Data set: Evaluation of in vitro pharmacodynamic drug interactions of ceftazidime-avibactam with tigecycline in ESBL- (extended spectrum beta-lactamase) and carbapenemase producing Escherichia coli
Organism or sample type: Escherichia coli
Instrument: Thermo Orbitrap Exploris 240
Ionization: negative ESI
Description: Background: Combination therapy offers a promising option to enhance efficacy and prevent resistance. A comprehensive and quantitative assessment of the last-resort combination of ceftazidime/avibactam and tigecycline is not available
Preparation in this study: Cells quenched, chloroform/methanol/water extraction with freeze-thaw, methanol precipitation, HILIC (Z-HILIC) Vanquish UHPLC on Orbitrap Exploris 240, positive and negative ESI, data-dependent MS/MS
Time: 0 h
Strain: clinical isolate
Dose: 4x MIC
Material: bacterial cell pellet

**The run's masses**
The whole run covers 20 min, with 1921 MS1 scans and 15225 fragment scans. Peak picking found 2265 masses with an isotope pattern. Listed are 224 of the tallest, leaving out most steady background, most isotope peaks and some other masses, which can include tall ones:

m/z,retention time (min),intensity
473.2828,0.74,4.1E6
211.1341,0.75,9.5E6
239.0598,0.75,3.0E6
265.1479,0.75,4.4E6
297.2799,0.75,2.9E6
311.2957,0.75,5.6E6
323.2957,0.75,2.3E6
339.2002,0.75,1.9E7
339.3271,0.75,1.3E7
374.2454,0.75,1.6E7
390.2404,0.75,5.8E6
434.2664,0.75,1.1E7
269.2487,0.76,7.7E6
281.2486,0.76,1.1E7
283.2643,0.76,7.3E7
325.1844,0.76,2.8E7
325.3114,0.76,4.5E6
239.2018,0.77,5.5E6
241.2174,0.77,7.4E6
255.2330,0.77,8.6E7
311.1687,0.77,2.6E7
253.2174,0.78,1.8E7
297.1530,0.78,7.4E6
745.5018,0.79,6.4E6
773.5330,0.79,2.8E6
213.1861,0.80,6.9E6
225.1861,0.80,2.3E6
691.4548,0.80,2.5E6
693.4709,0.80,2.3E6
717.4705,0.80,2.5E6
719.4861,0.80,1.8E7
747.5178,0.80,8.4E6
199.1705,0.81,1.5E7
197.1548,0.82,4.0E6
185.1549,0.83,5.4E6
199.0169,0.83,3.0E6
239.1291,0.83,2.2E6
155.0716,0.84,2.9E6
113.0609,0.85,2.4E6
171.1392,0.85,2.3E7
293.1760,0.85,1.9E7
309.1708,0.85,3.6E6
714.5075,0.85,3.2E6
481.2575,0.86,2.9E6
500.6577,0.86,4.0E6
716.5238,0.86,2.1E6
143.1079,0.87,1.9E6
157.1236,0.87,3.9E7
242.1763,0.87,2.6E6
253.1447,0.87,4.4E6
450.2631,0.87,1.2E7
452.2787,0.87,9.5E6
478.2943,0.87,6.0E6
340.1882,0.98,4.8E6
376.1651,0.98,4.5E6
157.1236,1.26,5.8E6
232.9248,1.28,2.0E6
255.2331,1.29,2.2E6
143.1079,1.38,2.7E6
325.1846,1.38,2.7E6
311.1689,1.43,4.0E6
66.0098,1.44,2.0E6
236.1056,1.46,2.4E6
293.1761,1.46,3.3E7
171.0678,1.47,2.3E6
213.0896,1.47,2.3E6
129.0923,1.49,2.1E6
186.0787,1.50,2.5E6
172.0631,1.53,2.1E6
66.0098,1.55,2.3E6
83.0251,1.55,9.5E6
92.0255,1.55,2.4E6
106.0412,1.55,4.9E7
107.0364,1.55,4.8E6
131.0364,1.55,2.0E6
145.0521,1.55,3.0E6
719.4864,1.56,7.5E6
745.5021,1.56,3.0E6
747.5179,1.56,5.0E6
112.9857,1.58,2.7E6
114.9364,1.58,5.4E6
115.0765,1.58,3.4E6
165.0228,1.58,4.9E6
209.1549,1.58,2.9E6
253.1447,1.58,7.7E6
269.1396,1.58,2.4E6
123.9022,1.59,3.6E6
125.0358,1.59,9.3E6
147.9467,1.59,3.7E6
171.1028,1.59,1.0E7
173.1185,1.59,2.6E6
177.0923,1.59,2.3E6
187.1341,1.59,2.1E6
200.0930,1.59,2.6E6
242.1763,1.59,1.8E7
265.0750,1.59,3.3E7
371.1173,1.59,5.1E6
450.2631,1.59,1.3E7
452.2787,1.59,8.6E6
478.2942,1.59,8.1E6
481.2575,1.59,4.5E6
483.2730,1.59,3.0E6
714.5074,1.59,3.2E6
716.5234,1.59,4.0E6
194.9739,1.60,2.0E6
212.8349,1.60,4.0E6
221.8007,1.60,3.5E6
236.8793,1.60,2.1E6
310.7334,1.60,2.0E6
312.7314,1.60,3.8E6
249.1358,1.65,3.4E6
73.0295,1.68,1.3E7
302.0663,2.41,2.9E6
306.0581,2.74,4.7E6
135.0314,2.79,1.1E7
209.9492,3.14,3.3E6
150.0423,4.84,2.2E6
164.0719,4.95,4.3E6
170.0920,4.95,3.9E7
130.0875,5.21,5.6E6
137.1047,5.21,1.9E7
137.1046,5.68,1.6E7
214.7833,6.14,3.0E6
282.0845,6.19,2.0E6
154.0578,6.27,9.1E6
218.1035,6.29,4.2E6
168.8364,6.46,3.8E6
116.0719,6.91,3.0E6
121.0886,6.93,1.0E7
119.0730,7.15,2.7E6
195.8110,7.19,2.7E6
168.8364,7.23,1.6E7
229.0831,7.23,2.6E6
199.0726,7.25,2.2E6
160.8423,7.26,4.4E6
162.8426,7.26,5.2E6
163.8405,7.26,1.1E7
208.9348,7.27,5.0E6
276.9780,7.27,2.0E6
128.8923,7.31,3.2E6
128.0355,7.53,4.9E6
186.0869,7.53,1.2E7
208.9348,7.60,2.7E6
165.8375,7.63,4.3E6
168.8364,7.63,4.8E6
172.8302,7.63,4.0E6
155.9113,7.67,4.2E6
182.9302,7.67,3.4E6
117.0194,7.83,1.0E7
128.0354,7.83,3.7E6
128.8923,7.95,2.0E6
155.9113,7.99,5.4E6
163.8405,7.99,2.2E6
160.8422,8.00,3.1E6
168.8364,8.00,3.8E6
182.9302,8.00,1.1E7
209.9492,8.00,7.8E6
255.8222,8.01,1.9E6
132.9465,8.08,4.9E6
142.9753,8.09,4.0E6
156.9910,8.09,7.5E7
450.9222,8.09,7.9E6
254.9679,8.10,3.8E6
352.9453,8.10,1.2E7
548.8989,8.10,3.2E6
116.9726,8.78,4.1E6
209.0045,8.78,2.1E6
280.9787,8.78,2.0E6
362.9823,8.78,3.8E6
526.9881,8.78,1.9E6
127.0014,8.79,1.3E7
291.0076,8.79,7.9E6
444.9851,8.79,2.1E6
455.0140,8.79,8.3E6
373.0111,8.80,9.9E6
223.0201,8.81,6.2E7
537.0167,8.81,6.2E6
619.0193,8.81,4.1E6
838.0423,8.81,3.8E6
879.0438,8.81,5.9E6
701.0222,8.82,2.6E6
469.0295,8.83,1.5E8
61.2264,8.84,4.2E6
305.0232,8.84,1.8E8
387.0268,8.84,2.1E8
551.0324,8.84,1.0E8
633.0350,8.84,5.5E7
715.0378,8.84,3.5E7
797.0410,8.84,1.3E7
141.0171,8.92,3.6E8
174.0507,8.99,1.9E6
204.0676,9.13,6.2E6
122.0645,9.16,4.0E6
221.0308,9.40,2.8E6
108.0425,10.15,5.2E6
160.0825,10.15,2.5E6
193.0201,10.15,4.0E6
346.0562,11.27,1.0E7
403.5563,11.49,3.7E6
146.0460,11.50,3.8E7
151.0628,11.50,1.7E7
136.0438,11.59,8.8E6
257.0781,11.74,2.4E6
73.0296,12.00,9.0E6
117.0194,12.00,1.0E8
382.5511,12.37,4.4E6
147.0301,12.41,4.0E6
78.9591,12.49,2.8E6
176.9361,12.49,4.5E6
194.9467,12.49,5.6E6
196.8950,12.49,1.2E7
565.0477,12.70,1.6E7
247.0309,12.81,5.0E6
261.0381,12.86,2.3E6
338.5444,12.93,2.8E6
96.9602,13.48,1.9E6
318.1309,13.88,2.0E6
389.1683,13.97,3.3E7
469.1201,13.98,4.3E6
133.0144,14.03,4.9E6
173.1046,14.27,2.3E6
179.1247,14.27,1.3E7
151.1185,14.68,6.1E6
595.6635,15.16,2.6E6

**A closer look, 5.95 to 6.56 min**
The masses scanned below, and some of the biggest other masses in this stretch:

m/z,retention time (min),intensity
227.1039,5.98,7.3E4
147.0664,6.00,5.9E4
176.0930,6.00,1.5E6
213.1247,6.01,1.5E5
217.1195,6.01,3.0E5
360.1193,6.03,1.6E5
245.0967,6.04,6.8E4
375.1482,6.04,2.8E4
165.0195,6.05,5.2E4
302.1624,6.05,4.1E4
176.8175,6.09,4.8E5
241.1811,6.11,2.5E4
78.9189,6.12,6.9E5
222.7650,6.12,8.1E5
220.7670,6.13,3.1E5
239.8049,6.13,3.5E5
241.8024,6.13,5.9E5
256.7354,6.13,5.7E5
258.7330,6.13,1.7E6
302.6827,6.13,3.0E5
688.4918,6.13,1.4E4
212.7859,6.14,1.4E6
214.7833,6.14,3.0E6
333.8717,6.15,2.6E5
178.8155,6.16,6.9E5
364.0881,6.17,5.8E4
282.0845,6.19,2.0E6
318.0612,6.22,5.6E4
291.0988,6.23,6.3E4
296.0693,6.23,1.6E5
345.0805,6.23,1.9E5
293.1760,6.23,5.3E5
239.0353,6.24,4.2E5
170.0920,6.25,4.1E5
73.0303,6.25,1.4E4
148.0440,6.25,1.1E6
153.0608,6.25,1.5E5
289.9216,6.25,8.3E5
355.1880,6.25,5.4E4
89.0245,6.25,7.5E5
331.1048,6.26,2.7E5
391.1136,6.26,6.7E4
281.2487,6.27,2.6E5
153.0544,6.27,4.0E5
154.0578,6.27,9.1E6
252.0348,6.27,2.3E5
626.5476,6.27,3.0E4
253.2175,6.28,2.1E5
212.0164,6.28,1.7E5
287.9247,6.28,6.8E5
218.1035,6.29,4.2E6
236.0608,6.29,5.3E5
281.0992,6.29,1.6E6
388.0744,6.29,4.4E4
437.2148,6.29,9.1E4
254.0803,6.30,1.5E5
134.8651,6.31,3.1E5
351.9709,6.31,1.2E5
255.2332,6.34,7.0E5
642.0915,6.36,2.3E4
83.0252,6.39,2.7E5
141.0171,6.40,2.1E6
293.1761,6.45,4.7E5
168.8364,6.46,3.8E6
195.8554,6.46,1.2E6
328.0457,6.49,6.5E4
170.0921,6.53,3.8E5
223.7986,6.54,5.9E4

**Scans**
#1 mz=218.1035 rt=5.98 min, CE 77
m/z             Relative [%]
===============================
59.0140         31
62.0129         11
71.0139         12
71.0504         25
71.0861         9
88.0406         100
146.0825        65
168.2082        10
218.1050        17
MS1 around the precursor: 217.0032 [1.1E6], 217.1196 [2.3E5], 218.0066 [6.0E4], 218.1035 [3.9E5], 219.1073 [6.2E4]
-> [M-H]- of pantothenic acid (C9H17NO5); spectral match. CC(C)(CO)C(O)C(=O)NCCC(=O)O Stereochemistry is not determined.
Peak formulas, by exact mass: 59.0140 C2H3O2- acetate or sugar cross-ring ion; 71.0139 C3H3O2- (C6H13NO3 lost); 71.0504 C4H7O- (piece *C(C)(C)CO); 88.0406 C3H6NO2- (C6H10O3 lost); 146.0825 C6H12NO3- (piece *NC(=O)C(O)C(C)(C)CO); 218.1050 C9H16NO5- (precursor)

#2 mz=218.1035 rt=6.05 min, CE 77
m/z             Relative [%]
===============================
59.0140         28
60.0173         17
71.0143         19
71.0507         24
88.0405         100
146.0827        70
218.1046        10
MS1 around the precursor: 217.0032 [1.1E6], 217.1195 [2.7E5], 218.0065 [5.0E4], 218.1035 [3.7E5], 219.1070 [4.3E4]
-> C9H17NO5, seen as [M-H]-. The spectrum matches pantothenic acid, CC(C)(CO)C(O)C(=O)NCCC(=O)O (MSI level 2). Compound class: Organic oxygen compounds > Organooxygen compounds.
Peak formulas, by exact mass: 59.0140 C2H3O2- acetate or sugar cross-ring ion; 71.0143 C3H3O2- (C6H13NO3 lost); 71.0507 C4H7O- (piece *C(C)(C)CO); 88.0405 C3H6NO2- (C6H10O3 lost); 146.0827 C6H12NO3- (piece *NC(=O)C(O)C(C)(C)CO); 218.1046 C9H16NO5- (precursor)

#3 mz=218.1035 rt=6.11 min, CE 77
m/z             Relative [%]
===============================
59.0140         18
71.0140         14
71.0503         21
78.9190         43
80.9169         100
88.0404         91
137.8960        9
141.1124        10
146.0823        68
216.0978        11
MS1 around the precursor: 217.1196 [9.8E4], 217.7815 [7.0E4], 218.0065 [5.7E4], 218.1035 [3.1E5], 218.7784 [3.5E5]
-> [M-H]- of C9H17NO5, probably pantothenic acid, CC(C)(CO)C(O)C(=O)NCCC(=O)O. (p = 0.75). Class: Organooxygen compounds.
Structure candidates for C9H17NO5 [M-H]-, most likely first: pantothenic acid, CC(C)(CO)C(O)C(=O)NCCC(=O)O, p=0.75; CC(C)(CO)C(O)C(=O)OCCC(N)=O, p=0.06; other, p=0.19
Peak formulas, by exact mass: 59.0140 C2H3O2- acetate or sugar cross-ring ion; 71.0140 C3H3O2- (C6H13NO3 lost); 71.0503 C4H7O- (piece *C(C)(C)CO); 88.0404 C3H6NO2- (C6H10O3 lost); 146.0823 C6H12NO3- (piece *NC(=O)C(O)C(C)(C)CO)

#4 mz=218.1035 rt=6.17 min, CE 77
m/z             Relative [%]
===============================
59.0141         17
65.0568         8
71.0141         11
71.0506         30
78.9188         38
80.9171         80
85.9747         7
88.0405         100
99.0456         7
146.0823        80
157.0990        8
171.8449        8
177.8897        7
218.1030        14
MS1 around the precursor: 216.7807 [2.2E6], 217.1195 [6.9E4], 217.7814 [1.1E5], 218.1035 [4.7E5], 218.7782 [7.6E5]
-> [M-H]- of C9H17NO5, probably pantothenic acid, CC(C)(CO)C(O)C(=O)NCCC(=O)O. (p = 0.75). Class: Organooxygen compounds.
Structure candidates for C9H17NO5 [M-H]-, most likely first: pantothenic acid, CC(C)(CO)C(O)C(=O)NCCC(=O)O, p=0.75; CC(C)(CO)C(O)C(=O)OCCC(N)=O, p=0.06; other, p=0.19
Peak formulas, by exact mass: 59.0141 C2H3O2- acetate or sugar cross-ring ion; 71.0141 C3H3O2- (C6H13NO3 lost); 71.0506 C4H7O- (piece *C(C)(C)CO); 88.0405 C3H6NO2- (C6H10O3 lost); 99.0456 C5H7O2- (C4H9NO3 lost); 146.0823 C6H12NO3- (piece *NC(=O)C(O)C(C)(C)CO); 218.1030 C9H16NO5- (precursor)

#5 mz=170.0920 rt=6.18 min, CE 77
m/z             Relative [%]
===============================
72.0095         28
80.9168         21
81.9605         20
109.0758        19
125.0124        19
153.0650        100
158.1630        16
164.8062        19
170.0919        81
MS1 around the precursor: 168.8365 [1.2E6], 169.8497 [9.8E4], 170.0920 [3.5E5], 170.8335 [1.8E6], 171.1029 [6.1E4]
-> Mass differences fit NH3 to 153.0650. Formula: undetermined. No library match.

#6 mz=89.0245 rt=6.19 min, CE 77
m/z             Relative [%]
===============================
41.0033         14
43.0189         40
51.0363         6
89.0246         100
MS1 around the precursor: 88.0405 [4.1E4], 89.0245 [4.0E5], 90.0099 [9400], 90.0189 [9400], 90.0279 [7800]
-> Ion formula C3H5O3-; adduct and structure open. (p = 1.00).
Peak formulas, by exact mass: 41.0033 C2HO- (CH4O2 lost); 43.0189 C2H3O- (CH2O2 lost); 89.0246 C3H5O3- (precursor)

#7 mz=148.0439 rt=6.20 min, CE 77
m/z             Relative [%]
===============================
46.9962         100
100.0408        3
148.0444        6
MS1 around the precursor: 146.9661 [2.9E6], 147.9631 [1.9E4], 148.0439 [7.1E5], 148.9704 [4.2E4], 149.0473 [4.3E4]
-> Likely formula C5H11NO2S ([M-H]-, ion C5H10NO2S-). (p = 0.78).
Structure candidates for C5H11NO2S [M-H]-, most likely first: Methionine, CSCCC(N)C(=O)O, p=0.48; other, p=0.52
Peak formulas, by exact mass: 46.9962 CH3S- (C4H7NO2 lost); 148.0444 C5H10NO2S- (precursor)

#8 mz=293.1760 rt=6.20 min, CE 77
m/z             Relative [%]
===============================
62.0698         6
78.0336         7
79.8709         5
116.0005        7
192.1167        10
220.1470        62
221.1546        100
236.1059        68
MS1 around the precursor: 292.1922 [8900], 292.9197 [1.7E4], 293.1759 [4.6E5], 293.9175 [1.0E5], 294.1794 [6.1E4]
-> Candidate ion formulas, none certain: C17H25O4- 0.89. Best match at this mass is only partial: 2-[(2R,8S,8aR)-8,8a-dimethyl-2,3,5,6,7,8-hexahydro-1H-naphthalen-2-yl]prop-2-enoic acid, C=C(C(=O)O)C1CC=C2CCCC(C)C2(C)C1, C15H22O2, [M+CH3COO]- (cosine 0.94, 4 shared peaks).

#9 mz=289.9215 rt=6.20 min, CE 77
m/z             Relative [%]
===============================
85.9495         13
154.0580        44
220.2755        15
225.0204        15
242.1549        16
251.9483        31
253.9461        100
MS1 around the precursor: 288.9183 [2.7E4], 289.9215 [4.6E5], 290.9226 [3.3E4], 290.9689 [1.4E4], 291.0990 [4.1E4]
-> Likely inorganic or metal-containing ion. (p = 0.80)

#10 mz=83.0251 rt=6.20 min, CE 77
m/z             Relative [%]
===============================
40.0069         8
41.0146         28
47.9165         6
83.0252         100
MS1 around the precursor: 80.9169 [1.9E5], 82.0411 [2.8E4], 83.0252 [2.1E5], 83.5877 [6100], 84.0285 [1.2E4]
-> Ion formula C3H3N2O-; adduct and structure open. (p = 1.00).
Structure candidates for C3H4N2O [M-H]-, most likely first: 1,3-Dihydroimidazol-2-one, O=c1[nH]cc[nH]1, p=0.19; Cyanoacetamide, N#CCC(N)=O, p=0.03; other, p=0.78

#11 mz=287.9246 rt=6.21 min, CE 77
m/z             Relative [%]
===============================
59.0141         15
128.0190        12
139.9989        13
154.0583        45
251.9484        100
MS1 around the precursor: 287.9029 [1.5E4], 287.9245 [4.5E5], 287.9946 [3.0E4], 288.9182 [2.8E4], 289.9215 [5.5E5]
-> Mass differences fit HCl to 251.9484. Formula: undetermined. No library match.

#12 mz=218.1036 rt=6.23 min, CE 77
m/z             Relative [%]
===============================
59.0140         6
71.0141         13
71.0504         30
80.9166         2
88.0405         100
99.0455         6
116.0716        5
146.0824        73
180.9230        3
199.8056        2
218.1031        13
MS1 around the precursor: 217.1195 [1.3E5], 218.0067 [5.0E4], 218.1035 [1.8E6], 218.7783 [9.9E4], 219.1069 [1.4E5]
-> pantothenic acid, C9H17NO5, [M-H]-, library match (level 2). SMILES CC(C)(CO)C(O)C(=O)NCCC(=O)O. (Organooxygen compounds).
Peak formulas, by exact mass: 59.0140 C2H3O2- acetate or sugar cross-ring ion; 71.0141 C3H3O2- (C6H13NO3 lost); 71.0504 C4H7O- (piece *C(C)(C)CO); 88.0405 C3H6NO2- (C6H10O3 lost); 99.0455 C5H7O2- (C4H9NO3 lost); 116.0716 C5H10NO2- (C4H6O3 lost); 146.0824 C6H12NO3- (piece *NC(=O)C(O)C(C)(C)CO); 218.1031 C9H16NO5- (precursor)

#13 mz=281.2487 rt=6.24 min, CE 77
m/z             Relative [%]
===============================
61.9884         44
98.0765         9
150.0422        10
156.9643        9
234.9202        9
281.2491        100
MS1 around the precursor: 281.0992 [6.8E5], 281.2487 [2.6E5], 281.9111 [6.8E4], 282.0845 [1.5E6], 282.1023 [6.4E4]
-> Ion formula C18H33O2-; adduct and structure open. The spectrum may be mixed.

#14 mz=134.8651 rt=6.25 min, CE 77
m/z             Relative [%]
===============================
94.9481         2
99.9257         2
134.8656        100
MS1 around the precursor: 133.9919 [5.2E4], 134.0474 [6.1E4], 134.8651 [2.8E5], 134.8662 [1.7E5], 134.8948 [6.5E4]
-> Likely inorganic or metal-containing ion. A better scan would help confirm this. (p = 0.78)

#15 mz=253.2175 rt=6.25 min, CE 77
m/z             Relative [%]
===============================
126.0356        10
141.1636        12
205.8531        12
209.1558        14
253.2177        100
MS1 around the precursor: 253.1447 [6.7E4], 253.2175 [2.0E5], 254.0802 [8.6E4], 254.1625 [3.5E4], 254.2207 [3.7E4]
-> Likely formula C16H30O2 ([M-H]-, ion C16H29O2-).

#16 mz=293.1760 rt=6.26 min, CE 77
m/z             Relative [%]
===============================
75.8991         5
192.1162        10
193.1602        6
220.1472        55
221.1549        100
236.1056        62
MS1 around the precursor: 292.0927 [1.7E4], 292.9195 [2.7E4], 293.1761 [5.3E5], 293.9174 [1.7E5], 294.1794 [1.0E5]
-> Formula only (level 4): ion C17H25O4-; adduct uncertain.
Peak formulas, by exact mass: 193.1602 C13H21O- (C4H4O3 lost); 220.1472 C14H20O2-•; 221.1549 C14H21O2- (C3H4O2 lost); 236.1056 C13H16O4-•

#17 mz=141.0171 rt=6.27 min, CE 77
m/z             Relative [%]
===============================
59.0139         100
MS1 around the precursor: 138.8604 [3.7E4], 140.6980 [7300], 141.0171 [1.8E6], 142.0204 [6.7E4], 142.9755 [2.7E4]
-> Tentative composition C4H6NaO4-. Another ion of the same compound would help confirm this. (p = 0.84).
Peak formulas, by exact mass: 59.0139 C2H3O2- (C2H3NaO2 lost)

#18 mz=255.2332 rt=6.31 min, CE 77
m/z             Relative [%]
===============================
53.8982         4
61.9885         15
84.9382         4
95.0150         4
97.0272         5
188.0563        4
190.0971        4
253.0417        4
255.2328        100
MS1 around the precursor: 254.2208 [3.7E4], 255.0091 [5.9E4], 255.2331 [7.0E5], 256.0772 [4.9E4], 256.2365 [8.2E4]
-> Tentative composition C16H31O2-.

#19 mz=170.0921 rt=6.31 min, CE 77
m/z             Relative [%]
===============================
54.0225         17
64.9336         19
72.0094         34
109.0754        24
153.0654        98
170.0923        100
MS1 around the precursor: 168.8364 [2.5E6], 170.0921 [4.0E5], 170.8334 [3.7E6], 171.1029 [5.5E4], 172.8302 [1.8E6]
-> Mass differences fit NH3 to 153.0654. Formula: undetermined. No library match.

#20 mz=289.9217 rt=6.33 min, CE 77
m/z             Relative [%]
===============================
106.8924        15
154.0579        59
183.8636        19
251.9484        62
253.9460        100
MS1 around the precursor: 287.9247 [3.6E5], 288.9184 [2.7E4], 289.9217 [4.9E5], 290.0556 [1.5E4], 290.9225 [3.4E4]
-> Likely inorganic or metal-containing ion. (p = 0.80)

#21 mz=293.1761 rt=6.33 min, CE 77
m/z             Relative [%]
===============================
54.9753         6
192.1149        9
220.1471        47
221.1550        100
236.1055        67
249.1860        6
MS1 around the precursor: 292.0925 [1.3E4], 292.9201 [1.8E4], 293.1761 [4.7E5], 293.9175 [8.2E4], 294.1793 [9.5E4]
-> The ion is best explained as C17H25O4-.
Peak formulas, by exact mass: 220.1471 C14H20O2-•; 221.1550 C14H21O2- (C3H4O2 lost); 236.1055 C13H16O4-•; 249.1860 C16H25O2- (CO2 lost)

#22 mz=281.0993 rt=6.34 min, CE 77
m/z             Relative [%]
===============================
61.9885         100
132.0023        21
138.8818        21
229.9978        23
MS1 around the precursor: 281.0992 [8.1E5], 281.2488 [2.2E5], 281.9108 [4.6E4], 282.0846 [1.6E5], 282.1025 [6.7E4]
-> This mass peaks at the same time as that of scan 1, and the two masses fit one molecule, C9H17NO5, as [M-H]- there and [M+NO3]- here. The ion is then C9H17N2O8-.

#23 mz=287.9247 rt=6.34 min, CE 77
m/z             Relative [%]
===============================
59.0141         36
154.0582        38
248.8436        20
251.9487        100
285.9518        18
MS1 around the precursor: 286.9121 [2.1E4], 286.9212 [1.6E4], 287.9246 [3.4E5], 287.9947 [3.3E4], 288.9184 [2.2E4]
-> Likely inorganic or metal-containing ion. (p = 0.65)

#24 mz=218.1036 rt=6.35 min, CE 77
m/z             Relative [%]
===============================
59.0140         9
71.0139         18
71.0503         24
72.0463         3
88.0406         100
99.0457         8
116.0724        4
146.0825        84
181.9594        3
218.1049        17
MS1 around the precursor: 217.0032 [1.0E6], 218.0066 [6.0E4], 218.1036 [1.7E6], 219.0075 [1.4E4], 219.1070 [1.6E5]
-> Level 2: pantothenic acid | C9H17NO5 | [M-H]- | CC(C)(CO)C(O)C(=O)NCCC(=O)O. Class: Organic oxygen compounds / Organooxygen compounds.
Peak formulas, by exact mass: 59.0140 C2H3O2- acetate or sugar cross-ring ion; 71.0139 C3H3O2- (C6H13NO3 lost); 71.0503 C4H7O- (piece *C(C)(C)CO); 88.0406 C3H6NO2- (C6H10O3 lost); 99.0457 C5H7O2- (C4H9NO3 lost); 116.0724 C5H10NO2- (C4H6O3 lost); 146.0825 C6H12NO3- (piece *NC(=O)C(O)C(C)(C)CO); 218.1049 C9H16NO5- (precursor)

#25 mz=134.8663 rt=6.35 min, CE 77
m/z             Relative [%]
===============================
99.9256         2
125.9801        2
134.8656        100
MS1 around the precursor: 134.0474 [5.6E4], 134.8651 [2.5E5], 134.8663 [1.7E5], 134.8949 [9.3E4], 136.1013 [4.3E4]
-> Likely inorganic or metal-containing ion. A better scan would help confirm this. (p = 0.74) The spectrum may be mixed.

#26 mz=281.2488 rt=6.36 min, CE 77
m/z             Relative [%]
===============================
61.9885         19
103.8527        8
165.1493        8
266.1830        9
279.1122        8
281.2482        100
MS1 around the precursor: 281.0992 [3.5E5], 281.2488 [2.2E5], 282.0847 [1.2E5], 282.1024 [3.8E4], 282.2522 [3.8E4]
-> Ion formula C18H33O2-; adduct and structure open. The spectrum may be mixed.

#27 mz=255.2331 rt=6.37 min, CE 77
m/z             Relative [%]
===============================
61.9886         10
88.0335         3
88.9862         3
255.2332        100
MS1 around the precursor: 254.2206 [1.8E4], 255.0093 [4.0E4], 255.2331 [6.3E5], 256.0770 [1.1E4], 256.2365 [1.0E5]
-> Tentative composition C16H31O2-.

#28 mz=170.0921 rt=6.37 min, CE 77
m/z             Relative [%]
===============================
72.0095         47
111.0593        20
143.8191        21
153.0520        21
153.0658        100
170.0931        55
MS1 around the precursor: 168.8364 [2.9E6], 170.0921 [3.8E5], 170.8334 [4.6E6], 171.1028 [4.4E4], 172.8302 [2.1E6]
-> Mass differences fit NH3 to 153.0658. Formula: undetermined. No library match.

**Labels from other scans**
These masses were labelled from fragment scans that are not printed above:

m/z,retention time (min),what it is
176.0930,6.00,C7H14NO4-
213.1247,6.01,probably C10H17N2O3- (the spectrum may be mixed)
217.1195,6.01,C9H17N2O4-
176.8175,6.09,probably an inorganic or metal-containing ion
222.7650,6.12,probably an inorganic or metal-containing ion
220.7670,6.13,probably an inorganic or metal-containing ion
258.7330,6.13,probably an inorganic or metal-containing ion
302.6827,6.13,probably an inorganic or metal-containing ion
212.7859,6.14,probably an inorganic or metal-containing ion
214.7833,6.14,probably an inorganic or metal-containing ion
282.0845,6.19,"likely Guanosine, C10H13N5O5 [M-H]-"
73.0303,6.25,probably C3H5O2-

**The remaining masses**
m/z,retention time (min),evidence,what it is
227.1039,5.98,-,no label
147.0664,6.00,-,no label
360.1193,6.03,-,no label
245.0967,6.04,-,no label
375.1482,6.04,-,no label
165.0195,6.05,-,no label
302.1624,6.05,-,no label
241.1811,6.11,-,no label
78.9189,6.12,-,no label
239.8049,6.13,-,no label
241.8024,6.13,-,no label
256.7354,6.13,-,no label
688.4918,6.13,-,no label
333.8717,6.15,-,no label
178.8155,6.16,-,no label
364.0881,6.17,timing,probably [M-H+CH3COONa]- of the molecule that gives 282.0845 (likely Guanosine)
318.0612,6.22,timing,probably [M+Cl]- of the molecule that gives 282.0845 (likely Guanosine)
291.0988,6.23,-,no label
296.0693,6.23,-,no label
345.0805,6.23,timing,probably [M+NO3]- of the molecule that gives 282.0845 (likely Guanosine)
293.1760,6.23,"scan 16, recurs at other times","C17H25O4- (perhaps background, or a peak's tail)"
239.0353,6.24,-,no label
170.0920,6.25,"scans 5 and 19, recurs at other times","no label (perhaps background, or a peak's tail)"
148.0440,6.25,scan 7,probably C5H11NO2S [M-H]-
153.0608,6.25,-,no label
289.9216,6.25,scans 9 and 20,probably an inorganic or metal-containing ion
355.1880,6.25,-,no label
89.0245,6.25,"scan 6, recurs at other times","C3H5O3- (perhaps background, or a peak's tail)"
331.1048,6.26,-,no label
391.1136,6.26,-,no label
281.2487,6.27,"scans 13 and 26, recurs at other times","probably C18H33O2- (the spectrum may be mixed) (perhaps background, or a peak's tail)"
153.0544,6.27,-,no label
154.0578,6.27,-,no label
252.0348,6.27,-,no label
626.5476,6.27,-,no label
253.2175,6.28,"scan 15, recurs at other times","probably C16H30O2 [M-H]- (perhaps background, or a peak's tail)"
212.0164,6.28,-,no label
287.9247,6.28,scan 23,probably an inorganic or metal-containing ion
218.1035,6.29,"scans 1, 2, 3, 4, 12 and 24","putatively pantothenic acid, C9H17NO5 [M-H]-"
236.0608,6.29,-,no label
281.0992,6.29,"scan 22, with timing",probably [M+NO3]- of the molecule that gives 218.1035 (putatively pantothenic acid)
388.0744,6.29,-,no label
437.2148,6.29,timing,probably [2M-H]- of the molecule that gives 218.1035 (putatively pantothenic acid)
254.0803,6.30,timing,probably [M+Cl]- of the molecule that gives 218.1035 (putatively pantothenic acid)
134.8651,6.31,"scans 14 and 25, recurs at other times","probably an inorganic or metal-containing ion (perhaps background, or a peak's tail)"
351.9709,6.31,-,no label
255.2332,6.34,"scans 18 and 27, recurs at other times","tentatively C16H31O2- (perhaps background, or a peak's tail)"
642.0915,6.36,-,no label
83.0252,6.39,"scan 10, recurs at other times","C3H3N2O- (perhaps background, or a peak's tail)"
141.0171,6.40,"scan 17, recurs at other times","tentatively C4H6NaO4- (perhaps background, or a peak's tail)"
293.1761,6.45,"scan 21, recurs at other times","C17H25O4- (perhaps background, or a peak's tail)"
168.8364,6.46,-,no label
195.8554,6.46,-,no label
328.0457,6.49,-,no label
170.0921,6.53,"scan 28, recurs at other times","no label (perhaps background, or a peak's tail)"
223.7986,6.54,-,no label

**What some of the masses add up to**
- At 6.19 min, 4 masses probably come from one molecule, likely Guanosine (C10H13N5O5): 282.0845 [M-H]-, 318.0612 [M+Cl]-, 345.0805 [M+NO3]- and 364.0881 [M-H+CH3COONa]-.
- At 6.29 min, 4 masses probably come from one molecule, putatively pantothenic acid (C9H17NO5): 218.1035 [M-H]-, 254.0803 [M+Cl]-, 281.0992 [M+NO3]- and 437.2148 [2M-H]-.